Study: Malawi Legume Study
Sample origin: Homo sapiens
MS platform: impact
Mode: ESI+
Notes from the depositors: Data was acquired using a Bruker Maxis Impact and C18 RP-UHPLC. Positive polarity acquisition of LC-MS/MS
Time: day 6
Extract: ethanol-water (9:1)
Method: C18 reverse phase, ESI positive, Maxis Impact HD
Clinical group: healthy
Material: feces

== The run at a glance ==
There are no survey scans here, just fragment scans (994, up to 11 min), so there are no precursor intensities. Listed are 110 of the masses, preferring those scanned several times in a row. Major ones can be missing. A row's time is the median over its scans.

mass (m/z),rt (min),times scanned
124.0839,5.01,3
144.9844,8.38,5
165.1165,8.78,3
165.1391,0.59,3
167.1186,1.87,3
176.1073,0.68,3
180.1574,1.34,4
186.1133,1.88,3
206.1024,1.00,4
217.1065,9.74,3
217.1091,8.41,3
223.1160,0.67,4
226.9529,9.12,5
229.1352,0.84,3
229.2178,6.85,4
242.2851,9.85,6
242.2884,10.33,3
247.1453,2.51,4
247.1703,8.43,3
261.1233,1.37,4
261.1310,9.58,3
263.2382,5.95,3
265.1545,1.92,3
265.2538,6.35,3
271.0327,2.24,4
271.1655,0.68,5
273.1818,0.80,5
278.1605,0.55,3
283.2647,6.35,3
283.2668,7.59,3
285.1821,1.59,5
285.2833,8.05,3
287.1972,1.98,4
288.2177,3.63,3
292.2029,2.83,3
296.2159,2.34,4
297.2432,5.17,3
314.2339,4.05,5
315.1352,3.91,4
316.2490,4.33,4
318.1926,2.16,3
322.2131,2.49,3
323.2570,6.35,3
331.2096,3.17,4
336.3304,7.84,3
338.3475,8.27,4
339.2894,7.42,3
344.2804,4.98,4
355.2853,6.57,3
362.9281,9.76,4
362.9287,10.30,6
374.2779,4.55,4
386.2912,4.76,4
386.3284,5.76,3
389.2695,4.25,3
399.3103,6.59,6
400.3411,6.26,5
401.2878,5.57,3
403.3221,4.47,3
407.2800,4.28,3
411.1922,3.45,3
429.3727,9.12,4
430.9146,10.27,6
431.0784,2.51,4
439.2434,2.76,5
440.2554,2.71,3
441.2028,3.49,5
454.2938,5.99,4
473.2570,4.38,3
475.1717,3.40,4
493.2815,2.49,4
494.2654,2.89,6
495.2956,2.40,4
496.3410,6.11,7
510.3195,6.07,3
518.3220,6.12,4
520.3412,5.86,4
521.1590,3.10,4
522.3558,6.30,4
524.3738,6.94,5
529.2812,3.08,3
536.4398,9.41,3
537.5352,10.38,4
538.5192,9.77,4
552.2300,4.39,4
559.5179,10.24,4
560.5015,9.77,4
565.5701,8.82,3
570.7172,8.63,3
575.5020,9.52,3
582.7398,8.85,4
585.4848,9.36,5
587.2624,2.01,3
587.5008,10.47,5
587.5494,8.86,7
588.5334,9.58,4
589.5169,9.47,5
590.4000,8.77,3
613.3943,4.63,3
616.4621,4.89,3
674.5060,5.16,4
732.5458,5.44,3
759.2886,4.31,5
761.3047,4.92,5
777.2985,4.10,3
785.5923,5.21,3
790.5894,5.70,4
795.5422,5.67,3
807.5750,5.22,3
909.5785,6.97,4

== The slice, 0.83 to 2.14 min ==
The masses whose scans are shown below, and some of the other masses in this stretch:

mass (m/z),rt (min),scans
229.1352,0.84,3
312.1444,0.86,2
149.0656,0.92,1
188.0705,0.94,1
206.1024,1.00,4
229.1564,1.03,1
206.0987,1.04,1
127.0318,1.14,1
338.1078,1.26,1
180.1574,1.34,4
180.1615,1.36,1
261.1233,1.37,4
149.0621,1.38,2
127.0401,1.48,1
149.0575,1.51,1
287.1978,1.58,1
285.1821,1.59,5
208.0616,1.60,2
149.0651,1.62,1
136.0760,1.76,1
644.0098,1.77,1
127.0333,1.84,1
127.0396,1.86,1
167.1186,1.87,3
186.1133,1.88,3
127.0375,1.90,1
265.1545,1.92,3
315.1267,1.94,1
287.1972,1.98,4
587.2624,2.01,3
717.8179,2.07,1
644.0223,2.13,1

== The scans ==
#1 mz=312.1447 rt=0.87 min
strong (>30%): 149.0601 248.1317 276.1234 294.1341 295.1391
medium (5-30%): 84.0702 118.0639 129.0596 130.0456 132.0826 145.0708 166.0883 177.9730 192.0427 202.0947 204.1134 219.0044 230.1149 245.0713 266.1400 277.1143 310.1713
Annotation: Precursor loses H2O to 294.1341, 2 H2O to 276.1234, CH2O2 to 266.1400, C6H12O6 to 132.0826. Ion C15H22NO6+, likely [M+H]+ of C15H21NO6; structure open.

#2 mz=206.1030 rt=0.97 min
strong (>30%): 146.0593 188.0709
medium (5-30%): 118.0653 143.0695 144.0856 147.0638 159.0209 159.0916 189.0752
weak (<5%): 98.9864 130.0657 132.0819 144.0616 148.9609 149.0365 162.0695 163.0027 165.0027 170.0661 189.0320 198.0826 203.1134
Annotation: By mass alone: 159.0916 C10H11N2+. No formula scored well. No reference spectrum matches.

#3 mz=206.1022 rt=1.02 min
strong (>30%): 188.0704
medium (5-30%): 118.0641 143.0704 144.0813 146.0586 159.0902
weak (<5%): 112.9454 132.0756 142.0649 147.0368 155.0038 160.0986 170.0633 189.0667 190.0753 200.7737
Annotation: By mass alone: 144.0813 C10H10N+. No formula scored well. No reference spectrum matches.

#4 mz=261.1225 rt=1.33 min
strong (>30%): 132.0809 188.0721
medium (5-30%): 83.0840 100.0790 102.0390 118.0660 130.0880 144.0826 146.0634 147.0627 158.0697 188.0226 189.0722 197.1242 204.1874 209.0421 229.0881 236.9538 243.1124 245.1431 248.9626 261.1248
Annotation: Precursor loses C5H7NO3 to 132.0809. Composition C14H17N2O3+; not identified further. A better scan would help confirm this.

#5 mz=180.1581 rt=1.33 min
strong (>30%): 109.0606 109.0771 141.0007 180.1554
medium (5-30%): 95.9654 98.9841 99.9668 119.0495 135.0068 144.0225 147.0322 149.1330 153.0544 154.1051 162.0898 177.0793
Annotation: No formula scored well. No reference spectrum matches.

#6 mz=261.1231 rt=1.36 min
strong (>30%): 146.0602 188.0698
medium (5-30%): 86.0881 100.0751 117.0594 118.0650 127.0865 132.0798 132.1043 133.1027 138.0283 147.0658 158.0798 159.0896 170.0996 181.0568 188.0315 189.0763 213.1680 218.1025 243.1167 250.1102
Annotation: Ion C14H17N2O3+, likely [M+H]+ of C14H16N2O3; structure open.
Structure candidates for C14H16N2O3 [M+H]+, most likely first:
3-(1H-indol-3-yl)-2-(2-oxopropylamino)propanoic acid, CC(=O)CNC(Cc1c[nH]c2ccccc12)C(=O)O (32%)
other (68%)

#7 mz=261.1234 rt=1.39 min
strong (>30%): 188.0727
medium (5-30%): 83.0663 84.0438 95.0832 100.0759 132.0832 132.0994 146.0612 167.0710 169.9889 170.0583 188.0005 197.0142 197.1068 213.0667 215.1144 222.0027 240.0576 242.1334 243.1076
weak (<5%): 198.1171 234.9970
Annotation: Ion C14H17N2O3+, likely [M+H]+ of C14H16N2O3; structure open. Much of the strong signal is not assigned to this ion.

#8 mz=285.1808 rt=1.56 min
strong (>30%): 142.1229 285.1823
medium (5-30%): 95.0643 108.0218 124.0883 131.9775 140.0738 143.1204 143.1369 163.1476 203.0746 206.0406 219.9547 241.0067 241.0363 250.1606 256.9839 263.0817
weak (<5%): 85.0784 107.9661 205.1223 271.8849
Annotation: Ion C14H25N2O4+, likely [M+H]+ of C14H24N2O4; structure open. Likely class: Carboxylic acids and derivatives. A better scan would help confirm this.

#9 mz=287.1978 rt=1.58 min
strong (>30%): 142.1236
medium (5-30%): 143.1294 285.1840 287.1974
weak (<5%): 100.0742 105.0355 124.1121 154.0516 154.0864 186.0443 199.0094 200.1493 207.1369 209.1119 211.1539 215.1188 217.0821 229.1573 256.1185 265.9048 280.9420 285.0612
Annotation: Ion C14H27N2O4+, likely [M+H]+ of C14H26N2O4; structure open. A better scan would help confirm this.

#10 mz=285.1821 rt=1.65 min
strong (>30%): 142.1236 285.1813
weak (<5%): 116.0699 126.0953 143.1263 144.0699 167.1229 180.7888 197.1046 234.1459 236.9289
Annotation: Ion C14H25N2O4+, likely [M+H]+ of C14H24N2O4; structure open. Likely class: Carboxylic acids and derivatives. A better scan would help confirm this.

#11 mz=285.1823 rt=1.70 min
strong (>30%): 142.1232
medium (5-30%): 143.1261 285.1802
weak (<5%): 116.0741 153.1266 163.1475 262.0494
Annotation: Ion C14H25N2O4+, likely [M+H]+ of C14H24N2O4; structure open. A better scan would help confirm this.

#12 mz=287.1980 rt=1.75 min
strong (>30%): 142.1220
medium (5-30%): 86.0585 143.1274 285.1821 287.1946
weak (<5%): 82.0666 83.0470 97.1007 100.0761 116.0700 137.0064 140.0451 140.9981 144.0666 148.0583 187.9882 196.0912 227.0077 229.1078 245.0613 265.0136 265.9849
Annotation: Ion C14H27N2O4+, likely [M+H]+ of C14H26N2O4; structure open. A better scan would help confirm this.

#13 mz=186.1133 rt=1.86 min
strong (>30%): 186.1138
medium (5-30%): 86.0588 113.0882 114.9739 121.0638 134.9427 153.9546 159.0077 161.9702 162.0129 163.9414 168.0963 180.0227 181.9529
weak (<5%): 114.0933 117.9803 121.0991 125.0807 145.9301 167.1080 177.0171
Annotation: Composition C9H16NO3+; not identified further. A better scan would help confirm this.

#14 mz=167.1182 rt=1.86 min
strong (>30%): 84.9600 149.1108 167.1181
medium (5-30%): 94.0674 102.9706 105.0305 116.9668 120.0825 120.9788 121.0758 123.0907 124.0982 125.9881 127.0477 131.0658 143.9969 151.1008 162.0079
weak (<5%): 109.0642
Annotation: Tentative composition C9H15N2O+. The call may need more than this one scan.

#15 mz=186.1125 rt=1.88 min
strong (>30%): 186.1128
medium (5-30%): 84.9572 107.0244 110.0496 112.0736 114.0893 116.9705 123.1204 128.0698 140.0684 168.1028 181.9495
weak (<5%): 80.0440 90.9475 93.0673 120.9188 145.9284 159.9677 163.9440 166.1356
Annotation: Precursor loses H2O to 168.1028. Peaks explained: 168.1028 C9H14NO2+, 128.0698 C6H10NO2+. Ion C9H16NO3+, likely [M+H]+ of C9H15NO3; structure open.

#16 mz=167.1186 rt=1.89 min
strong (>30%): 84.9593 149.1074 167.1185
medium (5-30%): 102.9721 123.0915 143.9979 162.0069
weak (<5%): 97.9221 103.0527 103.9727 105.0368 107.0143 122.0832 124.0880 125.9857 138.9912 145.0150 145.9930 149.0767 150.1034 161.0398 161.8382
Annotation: Precursor loses H2O to 149.1074. Tentative composition C9H15N2O+. This ion alone may not settle the call.

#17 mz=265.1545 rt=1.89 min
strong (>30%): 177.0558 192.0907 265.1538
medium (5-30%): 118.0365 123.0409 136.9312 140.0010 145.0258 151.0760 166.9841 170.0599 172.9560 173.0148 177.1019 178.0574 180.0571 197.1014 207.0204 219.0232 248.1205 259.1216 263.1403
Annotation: Assigned ions: 177.0558 C10H9O3+, 151.0760 C9H11O2+. [M+H]+ of C14H20N2O3; probably Feruloylputrescine, COc1cc(C=CC(=O)NCCCCN)ccc1O or a near isomer.
Structure candidates for C14H20N2O3 [M+H]+, most likely first:
Feruloylputrescine, COc1cc(C=CC(=O)NCCCCN)ccc1O (45%)
COc1ccc(C=CC(=O)NCCCCN)cc1O (7%)
other (48%)

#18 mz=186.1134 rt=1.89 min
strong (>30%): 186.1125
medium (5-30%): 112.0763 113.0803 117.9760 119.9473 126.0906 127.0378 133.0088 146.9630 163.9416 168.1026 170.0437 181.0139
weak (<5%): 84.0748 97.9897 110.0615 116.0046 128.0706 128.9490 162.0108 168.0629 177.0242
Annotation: Precursor loses H2O to 168.1026. Ion C9H16NO3+, likely [M+H]+ of C9H15NO3; structure open.

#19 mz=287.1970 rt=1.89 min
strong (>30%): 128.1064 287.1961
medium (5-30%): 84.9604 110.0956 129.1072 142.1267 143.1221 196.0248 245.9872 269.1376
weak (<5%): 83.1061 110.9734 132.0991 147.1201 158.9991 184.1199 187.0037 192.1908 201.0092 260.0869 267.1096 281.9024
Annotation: Tentative composition C14H27N2O4+. A better scan would help confirm this.

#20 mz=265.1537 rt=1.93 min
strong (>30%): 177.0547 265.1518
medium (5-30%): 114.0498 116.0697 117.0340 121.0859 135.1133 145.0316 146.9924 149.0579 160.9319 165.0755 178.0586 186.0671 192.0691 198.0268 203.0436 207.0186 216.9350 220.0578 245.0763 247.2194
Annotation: By mass alone: 121.0859 C5H13O3+, 116.0697 C5H10NO2+. Candidate ion formulas, none certain: C14H21N2O3+ 0.08. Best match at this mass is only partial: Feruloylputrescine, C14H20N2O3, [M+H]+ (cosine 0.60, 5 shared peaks).

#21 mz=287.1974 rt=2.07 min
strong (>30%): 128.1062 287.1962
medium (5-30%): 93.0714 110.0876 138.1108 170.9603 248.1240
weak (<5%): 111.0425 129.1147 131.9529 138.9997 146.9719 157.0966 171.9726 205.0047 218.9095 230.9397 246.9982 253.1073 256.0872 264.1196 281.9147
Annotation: Assigned ions: 157.0966 C7H13N2O2+, 128.1062 C7H14NO+. Tentative composition C14H27N2O4+.

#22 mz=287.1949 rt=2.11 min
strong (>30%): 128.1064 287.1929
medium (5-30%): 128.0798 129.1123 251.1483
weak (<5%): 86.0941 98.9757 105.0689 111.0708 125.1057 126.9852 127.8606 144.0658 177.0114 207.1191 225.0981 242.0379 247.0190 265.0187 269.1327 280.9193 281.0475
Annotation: Tentative composition C14H27N2O4+. A better scan would help confirm this.

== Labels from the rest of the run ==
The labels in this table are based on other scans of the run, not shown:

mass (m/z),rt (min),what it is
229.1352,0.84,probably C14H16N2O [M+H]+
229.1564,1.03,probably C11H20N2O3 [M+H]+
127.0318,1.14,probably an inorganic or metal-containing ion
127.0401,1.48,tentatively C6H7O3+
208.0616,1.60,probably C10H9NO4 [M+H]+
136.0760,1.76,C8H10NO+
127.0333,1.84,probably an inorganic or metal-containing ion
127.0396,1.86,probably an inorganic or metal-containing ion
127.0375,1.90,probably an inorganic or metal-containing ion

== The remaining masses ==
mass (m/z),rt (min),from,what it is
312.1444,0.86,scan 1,probably C15H21NO6 [M+H]+
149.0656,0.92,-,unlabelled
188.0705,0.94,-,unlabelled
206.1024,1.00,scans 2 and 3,unlabelled
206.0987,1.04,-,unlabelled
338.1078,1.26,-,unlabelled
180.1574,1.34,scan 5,unlabelled
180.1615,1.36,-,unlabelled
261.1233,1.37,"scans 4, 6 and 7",probably C14H16N2O3 [M+H]+
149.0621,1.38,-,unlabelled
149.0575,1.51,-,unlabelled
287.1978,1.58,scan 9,probably C14H26N2O4 [M+H]+
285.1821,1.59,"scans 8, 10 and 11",probably C14H24N2O4 [M+H]+
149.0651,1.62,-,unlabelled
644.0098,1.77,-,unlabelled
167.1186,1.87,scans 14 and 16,tentatively C9H15N2O+
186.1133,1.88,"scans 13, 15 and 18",probably C9H15NO3 [M+H]+
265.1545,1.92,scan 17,"likely Feruloylputrescine or an isomer, C14H20N2O3 [M+H]+"
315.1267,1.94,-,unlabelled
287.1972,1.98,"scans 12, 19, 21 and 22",probably C14H26N2O4 [M+H]+
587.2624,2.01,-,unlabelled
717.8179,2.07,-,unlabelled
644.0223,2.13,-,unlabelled